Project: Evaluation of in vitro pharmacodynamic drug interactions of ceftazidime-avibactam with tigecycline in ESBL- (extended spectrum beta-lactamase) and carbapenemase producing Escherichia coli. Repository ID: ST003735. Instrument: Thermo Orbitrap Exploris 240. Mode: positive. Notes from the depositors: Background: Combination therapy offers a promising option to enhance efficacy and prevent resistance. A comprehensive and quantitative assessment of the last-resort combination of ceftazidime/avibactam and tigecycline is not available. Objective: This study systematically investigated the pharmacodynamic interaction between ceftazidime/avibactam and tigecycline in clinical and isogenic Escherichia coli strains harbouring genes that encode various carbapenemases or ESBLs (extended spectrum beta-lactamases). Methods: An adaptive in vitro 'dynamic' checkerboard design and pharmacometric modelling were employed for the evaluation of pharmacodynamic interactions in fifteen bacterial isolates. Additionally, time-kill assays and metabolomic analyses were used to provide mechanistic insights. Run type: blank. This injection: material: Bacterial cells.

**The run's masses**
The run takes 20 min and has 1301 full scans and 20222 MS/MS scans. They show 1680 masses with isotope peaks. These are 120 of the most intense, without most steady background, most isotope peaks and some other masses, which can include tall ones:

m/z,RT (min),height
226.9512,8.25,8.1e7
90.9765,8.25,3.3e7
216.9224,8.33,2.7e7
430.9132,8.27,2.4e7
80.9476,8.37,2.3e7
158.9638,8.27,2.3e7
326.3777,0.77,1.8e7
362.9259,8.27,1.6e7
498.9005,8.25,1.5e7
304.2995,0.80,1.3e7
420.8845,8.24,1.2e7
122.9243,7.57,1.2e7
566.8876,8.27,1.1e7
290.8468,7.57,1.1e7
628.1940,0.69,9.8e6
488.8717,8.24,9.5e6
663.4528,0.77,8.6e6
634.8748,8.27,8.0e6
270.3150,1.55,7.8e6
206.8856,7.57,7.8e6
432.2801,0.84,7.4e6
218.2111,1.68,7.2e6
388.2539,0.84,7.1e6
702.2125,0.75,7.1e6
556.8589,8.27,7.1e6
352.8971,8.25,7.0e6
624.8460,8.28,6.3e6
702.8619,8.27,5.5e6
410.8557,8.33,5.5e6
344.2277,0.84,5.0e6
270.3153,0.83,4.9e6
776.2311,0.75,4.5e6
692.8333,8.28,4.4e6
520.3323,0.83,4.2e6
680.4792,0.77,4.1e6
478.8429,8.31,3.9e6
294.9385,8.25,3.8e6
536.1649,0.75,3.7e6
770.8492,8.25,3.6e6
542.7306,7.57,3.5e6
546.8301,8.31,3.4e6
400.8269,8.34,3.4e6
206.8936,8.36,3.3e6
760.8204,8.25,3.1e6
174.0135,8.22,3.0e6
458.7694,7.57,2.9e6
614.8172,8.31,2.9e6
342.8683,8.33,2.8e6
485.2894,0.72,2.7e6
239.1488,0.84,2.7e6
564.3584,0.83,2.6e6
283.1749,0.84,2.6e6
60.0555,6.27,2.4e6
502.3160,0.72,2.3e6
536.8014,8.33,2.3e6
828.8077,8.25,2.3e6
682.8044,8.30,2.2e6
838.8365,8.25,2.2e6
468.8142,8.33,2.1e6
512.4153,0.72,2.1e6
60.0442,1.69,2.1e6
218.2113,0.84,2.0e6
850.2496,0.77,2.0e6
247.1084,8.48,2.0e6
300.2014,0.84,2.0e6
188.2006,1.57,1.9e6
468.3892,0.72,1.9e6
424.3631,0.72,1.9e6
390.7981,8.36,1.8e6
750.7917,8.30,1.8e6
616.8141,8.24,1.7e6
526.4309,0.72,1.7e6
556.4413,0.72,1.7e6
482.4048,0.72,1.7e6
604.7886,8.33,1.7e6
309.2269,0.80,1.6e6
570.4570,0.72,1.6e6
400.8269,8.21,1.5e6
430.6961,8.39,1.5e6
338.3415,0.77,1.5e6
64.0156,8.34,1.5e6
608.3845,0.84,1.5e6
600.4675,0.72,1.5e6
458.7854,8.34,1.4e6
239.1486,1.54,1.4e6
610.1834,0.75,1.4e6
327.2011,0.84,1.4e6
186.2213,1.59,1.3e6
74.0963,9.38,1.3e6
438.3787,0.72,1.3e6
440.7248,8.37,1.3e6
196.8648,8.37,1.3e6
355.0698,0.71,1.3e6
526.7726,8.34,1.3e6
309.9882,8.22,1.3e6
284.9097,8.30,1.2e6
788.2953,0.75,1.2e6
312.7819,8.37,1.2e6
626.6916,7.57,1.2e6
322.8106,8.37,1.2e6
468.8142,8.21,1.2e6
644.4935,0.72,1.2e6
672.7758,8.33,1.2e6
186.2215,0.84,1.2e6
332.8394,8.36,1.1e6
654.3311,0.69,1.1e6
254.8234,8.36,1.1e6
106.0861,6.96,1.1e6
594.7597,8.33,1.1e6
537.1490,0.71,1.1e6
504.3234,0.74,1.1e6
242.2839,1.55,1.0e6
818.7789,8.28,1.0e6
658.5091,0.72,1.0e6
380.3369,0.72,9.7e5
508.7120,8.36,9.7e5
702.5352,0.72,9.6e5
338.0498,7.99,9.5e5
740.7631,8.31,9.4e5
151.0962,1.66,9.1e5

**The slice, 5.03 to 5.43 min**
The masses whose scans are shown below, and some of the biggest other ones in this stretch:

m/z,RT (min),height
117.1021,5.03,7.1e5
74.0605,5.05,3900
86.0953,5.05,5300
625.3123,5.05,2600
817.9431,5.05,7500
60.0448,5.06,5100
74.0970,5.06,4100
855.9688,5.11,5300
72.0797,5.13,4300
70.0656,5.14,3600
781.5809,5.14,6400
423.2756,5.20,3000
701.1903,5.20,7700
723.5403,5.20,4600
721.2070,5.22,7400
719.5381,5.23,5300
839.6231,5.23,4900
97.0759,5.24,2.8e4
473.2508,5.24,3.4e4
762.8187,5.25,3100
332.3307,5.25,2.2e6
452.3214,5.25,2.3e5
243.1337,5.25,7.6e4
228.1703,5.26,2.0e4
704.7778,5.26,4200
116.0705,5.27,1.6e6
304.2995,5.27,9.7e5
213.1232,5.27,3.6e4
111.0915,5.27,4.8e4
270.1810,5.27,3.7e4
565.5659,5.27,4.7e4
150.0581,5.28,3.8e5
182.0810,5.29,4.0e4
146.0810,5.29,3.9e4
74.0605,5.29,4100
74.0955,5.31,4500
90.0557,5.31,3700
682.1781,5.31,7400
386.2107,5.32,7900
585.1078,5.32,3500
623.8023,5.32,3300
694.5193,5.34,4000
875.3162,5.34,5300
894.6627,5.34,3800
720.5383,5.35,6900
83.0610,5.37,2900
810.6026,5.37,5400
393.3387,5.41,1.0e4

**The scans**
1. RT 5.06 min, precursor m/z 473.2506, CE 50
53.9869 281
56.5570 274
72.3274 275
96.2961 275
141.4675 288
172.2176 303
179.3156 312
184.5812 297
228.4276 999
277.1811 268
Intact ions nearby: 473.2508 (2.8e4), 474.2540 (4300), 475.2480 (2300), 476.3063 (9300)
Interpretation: Best ion formula, uncertain: C22H42KO8+. This ion alone may not settle the call. Some main peaks are unassigned, so the spectrum may be mixed.

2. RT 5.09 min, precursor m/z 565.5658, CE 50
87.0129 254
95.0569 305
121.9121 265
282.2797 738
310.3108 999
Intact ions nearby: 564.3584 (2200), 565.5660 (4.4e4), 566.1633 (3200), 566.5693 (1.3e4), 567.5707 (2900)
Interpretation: Composition C36H73N2O2+; not identified further. (p = 0.91).
Peak formulas, by exact mass:
310.3108 C20H40NO+
282.2797 C18H36NO+
Chance of each structure for C36H72N2O2 [M+H]+:
0.26 N-[2-(hexadecanoylamino)ethyl]octadecanamide, CCCCCCCCCCCCCCCCCC(=O)NCCNC(=O)CCCCCCCCCCCCCCC
0.03 N-[4-(hexadecanoylamino)butyl]hexadecanamide, CCCCCCCCCCCCCCCC(=O)NCCCCNC(=O)CCCCCCCCCCCCCCC
0.71 not listed

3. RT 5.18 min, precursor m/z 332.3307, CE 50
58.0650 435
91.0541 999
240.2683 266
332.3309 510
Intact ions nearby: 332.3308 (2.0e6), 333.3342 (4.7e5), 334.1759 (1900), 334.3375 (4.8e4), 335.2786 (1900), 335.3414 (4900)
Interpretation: Composition C23H42N+; not identified further. (p = 1.00). Likely class: Benzene and substituted derivatives.
Peak formulas, by exact mass:
332.3309 precursor
240.2683 C16H34N+ (C7H8 lost)
91.0541 C7H7+
58.0650 C3H8N+

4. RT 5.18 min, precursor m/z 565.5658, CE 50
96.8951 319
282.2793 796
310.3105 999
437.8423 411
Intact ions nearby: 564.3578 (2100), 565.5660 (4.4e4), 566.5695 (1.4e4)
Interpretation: Best ion formula, uncertain: C36H73N2O2+. (p = 0.90).
Peak formulas, by exact mass:
310.3105 C20H40NO+
282.2793 C18H36NO+
Chance of each structure for C36H72N2O2 [M+H]+:
0.26 N-[2-(hexadecanoylamino)ethyl]octadecanamide, CCCCCCCCCCCCCCCCCC(=O)NCCNC(=O)CCCCCCCCCCCCCCC
0.05 N-[4-(hexadecanoylamino)butyl]hexadecanamide, CCCCCCCCCCCCCCCC(=O)NCCCCNC(=O)CCCCCCCCCCCCCCC
0.69 not listed

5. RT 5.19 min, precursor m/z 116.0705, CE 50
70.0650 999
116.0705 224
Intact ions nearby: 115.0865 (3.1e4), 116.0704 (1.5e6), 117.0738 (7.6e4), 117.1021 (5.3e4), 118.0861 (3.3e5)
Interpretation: Likely Proline, O=C(O)C1CCCN1 (C5H9NO2, [M+H]+). A better scan would help confirm this. (p = 0.84).
Peak formulas, by exact mass:
116.0705 precursor
70.0650 C4H8N+ pyrrolinium (proline/pyrrolidine immonium)
Chance of each structure for C5H9NO2 [M+H]+:
0.84 Proline, O=C(O)C1CCCN1
0.16 not listed

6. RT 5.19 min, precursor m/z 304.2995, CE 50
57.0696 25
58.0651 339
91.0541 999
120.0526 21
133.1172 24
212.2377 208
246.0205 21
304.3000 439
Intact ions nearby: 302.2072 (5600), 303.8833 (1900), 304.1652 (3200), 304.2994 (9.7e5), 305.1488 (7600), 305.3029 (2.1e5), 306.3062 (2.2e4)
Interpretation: Composition C21H38N+; not identified further. (p = 1.00). Likely class: Benzene and substituted derivatives.
Peak formulas, by exact mass:
304.3000 precursor
212.2377 C14H30N+ (C7H8 lost)
91.0541 C7H7+
58.0651 C3H8N+

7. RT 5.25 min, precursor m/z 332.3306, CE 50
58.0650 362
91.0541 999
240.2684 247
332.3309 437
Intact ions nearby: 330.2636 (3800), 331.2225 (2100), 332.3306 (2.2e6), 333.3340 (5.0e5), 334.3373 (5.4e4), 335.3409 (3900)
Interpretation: Composition C23H42N+; not identified further. (p = 1.00). Likely class: Benzene and substituted derivatives.
Peak formulas, by exact mass:
332.3309 precursor
240.2684 C16H34N+ (C7H8 lost)
91.0541 C7H7+
58.0650 C3H8N+

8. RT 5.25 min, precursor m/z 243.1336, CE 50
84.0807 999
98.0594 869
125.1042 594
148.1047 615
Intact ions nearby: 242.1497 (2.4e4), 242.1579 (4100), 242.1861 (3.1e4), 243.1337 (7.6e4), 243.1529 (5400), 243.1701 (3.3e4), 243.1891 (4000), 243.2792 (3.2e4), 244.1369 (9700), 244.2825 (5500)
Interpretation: Best ion formula, uncertain: C11H19N2O4+. (p = 0.77) The spectrum may be mixed.
Peak formulas, by exact mass:
98.0594 C5H8NO+
84.0807 C5H10N+

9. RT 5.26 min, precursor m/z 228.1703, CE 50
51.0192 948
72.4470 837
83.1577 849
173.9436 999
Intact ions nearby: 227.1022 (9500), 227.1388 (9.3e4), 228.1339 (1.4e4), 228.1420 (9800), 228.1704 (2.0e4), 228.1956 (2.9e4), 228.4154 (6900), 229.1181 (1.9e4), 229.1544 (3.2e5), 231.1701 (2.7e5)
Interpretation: Composition C11H22N3O2+; not identified further. A better scan would help confirm this. Some main peaks are unassigned, so the spectrum may be mixed. The spectrum may be mixed.

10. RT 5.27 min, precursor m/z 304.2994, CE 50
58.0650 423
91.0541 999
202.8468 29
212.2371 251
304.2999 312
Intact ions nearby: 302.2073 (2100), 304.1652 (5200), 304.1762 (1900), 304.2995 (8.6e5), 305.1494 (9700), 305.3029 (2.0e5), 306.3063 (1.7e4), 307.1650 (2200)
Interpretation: Benzododecinium, CCCCCCCCCCCC[N+](C)(C)Cc1ccccc1 or a close isomer (C21H38N, [M]+). (p = 0.97).
Peak formulas, by exact mass:
304.2999 precursor
212.2371 C14H30N+ (C7H8 lost)
91.0541 C7H7+
58.0650 C3H8N+

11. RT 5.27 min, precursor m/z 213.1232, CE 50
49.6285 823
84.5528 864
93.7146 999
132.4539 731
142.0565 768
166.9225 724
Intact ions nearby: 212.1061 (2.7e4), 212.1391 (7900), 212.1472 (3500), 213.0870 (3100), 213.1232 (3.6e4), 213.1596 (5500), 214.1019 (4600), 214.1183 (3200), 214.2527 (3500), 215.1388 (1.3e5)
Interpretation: Composition C10H17N2O3+; not identified further. A better scan would help confirm this. Some main peaks are unassigned, so the spectrum may be mixed.

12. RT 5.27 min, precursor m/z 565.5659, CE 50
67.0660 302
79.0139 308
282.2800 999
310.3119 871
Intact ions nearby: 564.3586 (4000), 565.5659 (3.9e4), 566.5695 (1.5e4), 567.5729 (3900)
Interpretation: Composition C36H73N2O2+; not identified further.

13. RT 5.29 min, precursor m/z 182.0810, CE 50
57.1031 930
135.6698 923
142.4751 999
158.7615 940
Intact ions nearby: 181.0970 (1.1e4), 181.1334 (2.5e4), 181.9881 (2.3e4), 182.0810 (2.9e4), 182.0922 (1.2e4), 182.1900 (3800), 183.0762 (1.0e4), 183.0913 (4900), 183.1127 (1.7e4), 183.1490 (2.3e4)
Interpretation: Composition C9H12NO3+; not identified further. A better scan would help confirm this. Some main peaks are unassigned, so the spectrum may be mixed. The spectrum may be mixed.

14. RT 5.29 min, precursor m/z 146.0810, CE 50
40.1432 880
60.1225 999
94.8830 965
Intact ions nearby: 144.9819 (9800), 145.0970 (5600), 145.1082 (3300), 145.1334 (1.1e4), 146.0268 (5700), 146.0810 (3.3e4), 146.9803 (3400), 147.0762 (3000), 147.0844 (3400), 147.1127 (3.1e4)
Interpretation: Best ion formula, uncertain: C6H12NO3+. This ion alone may not settle the call. Some main peaks are unassigned, so the spectrum may be mixed.

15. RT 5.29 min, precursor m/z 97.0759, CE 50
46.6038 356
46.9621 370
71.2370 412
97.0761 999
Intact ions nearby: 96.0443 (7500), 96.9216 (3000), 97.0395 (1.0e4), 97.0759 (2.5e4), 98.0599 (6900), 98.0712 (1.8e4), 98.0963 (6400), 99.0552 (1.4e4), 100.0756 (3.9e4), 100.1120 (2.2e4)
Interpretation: Best ion formula, uncertain: C5H9N2+. This ion alone may not settle the call. Some main peaks are unassigned, so the spectrum may be mixed.

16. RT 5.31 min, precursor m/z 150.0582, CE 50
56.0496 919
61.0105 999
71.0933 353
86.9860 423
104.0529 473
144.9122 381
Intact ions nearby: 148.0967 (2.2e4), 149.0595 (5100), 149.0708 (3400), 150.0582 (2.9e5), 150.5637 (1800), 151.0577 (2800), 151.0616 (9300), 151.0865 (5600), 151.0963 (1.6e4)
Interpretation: Tentatively Methionine, CSCCC(N)C(=O)O (C5H11NO2S, [M+H]+). (p = 0.56). Likely class: Carboxylic acids and derivatives.
Peak formulas, by exact mass:
104.0529 C4H10NS+ (CH2O2 lost)
61.0105 C2H5S+ (C3H7NO2 lost)
56.0496 C3H6N+ (C2H6O2S lost)
Chance of each structure for C5H11NO2S [M+H]+:
0.56 Methionine, CSCCC(N)C(=O)O
0.44 not listed

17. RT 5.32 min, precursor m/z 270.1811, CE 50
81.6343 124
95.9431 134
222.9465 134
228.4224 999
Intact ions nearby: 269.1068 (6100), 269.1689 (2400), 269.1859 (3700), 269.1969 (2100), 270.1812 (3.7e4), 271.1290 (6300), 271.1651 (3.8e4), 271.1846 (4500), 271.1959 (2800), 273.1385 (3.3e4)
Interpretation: Composition C13H24N3O3+; not identified further. A better scan would help confirm this. Some main peaks are unassigned, so the spectrum may be mixed.

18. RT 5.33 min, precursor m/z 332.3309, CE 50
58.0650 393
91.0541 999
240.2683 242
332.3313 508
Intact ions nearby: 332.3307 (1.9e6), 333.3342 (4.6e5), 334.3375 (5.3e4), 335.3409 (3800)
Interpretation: Composition C23H42N+; not identified further. (p = 1.00). Likely class: Benzene and substituted derivatives.
Peak formulas, by exact mass:
332.3313 precursor
240.2683 C16H34N+ (C7H8 lost)
91.0541 C7H7+
58.0650 C3H8N+

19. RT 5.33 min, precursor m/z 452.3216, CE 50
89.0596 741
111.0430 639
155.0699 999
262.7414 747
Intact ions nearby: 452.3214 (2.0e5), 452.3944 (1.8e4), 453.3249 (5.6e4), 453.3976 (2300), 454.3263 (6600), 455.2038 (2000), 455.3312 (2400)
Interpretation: Tentatively Bis[2-(2-butoxyethoxy)ethyl] hexandioate, CCCCOCCOCCOC(=O)CCCCC(=O)OCCOCCOCCCC (C22H42O8, [M+NH4]+). A better scan would help confirm this. (p = 0.55).
Peak formulas, by exact mass:
155.0699 C8H11O3+
89.0596 C4H9O2+
Chance of each structure for C22H42O8 [M+NH4]+:
0.55 Bis[2-(2-butoxyethoxy)ethyl] hexandioate, CCCCOCCOCCOC(=O)CCCCC(=O)OCCOCCOCCCC
0.45 not listed

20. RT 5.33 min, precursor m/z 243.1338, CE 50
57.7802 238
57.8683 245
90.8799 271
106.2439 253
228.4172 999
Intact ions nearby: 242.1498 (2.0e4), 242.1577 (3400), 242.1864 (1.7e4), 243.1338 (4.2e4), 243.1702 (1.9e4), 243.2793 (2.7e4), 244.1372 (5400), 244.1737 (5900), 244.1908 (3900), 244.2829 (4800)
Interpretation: Composition C11H19N2O4+; not identified further. A better scan would help confirm this. Some main peaks are unassigned, so the spectrum may be mixed. The spectrum may be mixed.

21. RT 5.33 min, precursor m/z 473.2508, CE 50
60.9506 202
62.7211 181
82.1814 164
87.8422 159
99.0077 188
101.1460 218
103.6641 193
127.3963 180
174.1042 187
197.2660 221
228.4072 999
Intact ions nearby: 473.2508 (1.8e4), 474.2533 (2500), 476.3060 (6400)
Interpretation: Best ion formula, uncertain: C22H42KO8+. This ion alone may not settle the call. Some main peaks are unassigned, so the spectrum may be mixed.

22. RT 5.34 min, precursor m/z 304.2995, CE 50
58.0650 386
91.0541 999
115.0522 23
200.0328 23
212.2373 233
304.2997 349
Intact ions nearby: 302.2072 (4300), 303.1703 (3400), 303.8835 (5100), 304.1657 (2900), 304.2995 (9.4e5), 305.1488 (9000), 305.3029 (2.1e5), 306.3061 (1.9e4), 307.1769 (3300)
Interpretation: Composition C21H38N+; not identified further. (p = 1.00).
Peak formulas, by exact mass:
304.2997 precursor
212.2373 C14H30N+ (C7H8 lost)
91.0541 C7H7+
58.0650 C3H8N+

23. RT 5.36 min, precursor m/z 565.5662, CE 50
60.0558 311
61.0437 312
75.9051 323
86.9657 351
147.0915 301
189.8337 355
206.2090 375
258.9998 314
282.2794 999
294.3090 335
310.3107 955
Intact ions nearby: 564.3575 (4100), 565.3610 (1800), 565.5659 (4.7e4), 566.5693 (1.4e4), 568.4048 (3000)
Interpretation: Best ion formula, uncertain: C36H73N2O2+. A better scan would help confirm this.

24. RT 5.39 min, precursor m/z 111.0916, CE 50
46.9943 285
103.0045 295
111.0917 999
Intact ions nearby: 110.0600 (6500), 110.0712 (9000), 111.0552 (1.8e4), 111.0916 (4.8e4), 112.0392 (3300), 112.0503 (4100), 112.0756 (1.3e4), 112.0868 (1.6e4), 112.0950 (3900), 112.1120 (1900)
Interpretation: Best ion formula, uncertain: C6H11N2+. This ion alone may not settle the call.

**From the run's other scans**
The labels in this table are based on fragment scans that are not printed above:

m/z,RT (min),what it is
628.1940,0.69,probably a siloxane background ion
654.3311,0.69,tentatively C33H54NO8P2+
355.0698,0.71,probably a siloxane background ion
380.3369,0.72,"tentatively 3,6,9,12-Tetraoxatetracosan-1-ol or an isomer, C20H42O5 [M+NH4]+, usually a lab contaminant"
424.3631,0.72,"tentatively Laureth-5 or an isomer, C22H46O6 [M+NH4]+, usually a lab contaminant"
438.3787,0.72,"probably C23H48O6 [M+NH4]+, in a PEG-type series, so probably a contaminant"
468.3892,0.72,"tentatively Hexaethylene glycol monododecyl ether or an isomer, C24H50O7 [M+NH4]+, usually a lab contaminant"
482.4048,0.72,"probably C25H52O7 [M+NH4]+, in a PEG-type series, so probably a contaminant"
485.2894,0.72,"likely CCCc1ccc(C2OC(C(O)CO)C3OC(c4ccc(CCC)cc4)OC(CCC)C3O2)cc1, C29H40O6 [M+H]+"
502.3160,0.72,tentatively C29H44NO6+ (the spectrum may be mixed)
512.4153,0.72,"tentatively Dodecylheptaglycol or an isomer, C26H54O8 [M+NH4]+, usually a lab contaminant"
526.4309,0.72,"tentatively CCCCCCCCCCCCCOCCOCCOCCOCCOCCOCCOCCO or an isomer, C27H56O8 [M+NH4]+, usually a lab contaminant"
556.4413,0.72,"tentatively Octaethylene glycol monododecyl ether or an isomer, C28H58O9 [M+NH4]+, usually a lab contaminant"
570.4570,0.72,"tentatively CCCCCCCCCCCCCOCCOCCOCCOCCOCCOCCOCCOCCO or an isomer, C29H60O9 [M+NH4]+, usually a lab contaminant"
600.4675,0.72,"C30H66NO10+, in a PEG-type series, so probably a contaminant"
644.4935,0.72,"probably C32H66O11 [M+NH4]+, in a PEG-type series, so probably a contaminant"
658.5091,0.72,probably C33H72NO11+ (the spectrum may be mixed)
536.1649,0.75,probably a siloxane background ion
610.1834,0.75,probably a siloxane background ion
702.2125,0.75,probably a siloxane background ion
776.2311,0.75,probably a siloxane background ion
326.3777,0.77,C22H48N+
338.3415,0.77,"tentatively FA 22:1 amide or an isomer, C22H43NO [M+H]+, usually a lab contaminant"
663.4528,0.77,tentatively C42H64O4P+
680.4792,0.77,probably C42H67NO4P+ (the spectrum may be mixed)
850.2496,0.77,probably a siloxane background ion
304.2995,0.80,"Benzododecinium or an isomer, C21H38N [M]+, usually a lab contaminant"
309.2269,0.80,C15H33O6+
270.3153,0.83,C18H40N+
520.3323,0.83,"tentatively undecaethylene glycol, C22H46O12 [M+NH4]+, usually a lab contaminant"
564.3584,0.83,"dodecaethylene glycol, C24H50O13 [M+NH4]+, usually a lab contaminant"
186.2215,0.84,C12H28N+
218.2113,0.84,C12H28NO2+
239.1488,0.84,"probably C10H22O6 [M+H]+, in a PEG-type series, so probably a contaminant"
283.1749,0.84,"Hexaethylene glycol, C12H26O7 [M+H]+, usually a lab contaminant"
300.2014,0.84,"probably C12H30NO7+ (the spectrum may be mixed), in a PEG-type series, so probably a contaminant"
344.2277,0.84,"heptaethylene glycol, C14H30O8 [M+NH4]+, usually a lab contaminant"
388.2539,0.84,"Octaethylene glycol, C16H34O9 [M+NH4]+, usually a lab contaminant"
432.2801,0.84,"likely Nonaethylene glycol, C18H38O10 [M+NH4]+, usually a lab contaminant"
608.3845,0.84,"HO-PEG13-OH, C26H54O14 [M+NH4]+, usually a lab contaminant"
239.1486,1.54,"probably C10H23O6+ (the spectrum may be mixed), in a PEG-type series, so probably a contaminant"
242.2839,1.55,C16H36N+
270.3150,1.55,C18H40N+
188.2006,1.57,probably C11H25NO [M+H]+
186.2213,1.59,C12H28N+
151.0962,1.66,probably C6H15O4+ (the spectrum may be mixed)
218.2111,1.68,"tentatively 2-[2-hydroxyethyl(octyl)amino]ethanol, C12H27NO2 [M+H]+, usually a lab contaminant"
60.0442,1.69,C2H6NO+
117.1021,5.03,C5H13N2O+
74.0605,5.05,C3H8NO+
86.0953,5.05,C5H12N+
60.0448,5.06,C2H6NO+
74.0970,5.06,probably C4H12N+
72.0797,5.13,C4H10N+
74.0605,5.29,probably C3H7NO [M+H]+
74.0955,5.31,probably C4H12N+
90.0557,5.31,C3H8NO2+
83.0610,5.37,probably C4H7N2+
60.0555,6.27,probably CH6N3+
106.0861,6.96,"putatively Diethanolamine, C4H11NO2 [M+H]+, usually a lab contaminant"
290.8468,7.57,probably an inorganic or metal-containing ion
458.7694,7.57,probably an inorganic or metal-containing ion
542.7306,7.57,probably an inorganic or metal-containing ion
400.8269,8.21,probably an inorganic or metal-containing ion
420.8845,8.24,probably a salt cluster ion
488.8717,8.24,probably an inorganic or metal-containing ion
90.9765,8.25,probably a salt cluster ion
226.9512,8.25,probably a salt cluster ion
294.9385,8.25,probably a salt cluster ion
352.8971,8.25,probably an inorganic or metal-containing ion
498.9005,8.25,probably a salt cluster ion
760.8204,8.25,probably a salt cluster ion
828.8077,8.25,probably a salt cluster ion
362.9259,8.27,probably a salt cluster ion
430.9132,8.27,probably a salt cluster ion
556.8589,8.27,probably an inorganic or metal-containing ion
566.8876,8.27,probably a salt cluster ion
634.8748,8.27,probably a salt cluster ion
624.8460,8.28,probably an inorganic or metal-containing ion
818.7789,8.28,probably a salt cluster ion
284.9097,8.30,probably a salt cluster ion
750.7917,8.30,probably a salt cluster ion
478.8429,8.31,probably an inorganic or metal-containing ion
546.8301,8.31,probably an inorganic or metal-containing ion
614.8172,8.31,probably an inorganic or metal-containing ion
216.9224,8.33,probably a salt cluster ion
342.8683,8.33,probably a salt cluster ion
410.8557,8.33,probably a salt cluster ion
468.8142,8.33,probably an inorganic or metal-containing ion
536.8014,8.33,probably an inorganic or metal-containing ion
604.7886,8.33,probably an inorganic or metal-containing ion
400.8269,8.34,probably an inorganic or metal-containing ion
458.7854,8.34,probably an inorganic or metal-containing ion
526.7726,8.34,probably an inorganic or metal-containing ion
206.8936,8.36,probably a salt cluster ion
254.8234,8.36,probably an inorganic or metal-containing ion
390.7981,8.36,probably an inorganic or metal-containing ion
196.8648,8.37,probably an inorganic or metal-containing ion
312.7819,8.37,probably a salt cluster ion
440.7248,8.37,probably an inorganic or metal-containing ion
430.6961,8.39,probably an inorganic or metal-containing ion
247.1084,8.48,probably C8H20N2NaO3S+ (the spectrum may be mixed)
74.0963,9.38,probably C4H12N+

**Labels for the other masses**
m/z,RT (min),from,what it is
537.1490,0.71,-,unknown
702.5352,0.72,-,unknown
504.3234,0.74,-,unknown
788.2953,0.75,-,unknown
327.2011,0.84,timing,"probably [M+H]+ of the molecule that gives 344.2277 (heptaethylene glycol), usually a lab contaminant"
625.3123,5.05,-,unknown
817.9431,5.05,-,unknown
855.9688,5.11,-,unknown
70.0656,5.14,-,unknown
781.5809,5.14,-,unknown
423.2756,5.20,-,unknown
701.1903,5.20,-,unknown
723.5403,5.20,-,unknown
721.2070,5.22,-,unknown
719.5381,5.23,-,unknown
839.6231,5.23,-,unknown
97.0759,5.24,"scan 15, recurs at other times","tentatively C5H9N2+ (the spectrum may be mixed) (perhaps background, or a peak's tail)"
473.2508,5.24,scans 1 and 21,tentatively C22H42KO8+ (the spectrum may be mixed)
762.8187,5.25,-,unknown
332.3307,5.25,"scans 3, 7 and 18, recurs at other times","C23H42N+ (perhaps background, or a peak's tail)"
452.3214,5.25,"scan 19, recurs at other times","tentatively Bis[2-(2-butoxyethoxy)ethyl] hexandioate, C22H42O8 [M+NH4]+, usually a lab contaminant (perhaps background, or a peak's tail)"
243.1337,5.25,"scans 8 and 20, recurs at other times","tentatively C11H19N2O4+ (the spectrum may be mixed) (perhaps background, or a peak's tail)"
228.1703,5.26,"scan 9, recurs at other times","probably C11H22N3O2+ (the spectrum may be mixed) (perhaps background, or a peak's tail)"
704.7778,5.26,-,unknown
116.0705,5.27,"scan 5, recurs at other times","likely Proline, C5H9NO2 [M+H]+ (perhaps background, or a peak's tail)"
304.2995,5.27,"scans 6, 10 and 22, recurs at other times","Benzododecinium or an isomer, C21H38N [M]+, usually a lab contaminant (perhaps background, or a peak's tail)"
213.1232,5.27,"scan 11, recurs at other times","probably C10H17N2O3+ (the spectrum may be mixed) (perhaps background, or a peak's tail)"
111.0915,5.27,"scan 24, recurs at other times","tentatively C6H11N2+ (perhaps background, or a peak's tail)"
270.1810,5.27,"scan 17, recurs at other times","probably C13H24N3O3+ (the spectrum may be mixed) (perhaps background, or a peak's tail)"
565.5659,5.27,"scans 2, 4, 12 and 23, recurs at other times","C36H73N2O2+ (perhaps background, or a peak's tail)"
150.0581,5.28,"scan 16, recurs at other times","tentatively Methionine, C5H11NO2S [M+H]+ (perhaps background, or a peak's tail)"
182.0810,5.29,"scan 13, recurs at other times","probably C9H12NO3+ (the spectrum may be mixed) (perhaps background, or a peak's tail)"
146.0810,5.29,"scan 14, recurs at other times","tentatively C6H12NO3+ (the spectrum may be mixed) (perhaps background, or a peak's tail)"
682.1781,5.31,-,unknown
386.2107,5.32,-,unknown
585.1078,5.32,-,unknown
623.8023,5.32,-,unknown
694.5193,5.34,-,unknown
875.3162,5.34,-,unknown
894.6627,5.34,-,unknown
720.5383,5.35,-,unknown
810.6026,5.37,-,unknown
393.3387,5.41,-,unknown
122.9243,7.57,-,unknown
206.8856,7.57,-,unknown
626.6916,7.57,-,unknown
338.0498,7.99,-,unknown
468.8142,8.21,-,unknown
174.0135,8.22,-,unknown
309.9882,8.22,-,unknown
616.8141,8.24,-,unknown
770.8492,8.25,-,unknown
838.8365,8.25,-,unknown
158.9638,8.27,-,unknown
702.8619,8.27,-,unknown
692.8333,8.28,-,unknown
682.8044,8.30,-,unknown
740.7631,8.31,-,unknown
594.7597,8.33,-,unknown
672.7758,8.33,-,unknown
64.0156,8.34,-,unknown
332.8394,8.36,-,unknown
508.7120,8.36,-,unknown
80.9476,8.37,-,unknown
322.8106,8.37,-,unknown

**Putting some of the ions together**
- At 0.84 min, 2 masses probably come from one molecule, heptaethylene glycol (C14H30O8), usually a lab contaminant: 344.2277 [M+NH4]+ and 327.2011 [M+H]+.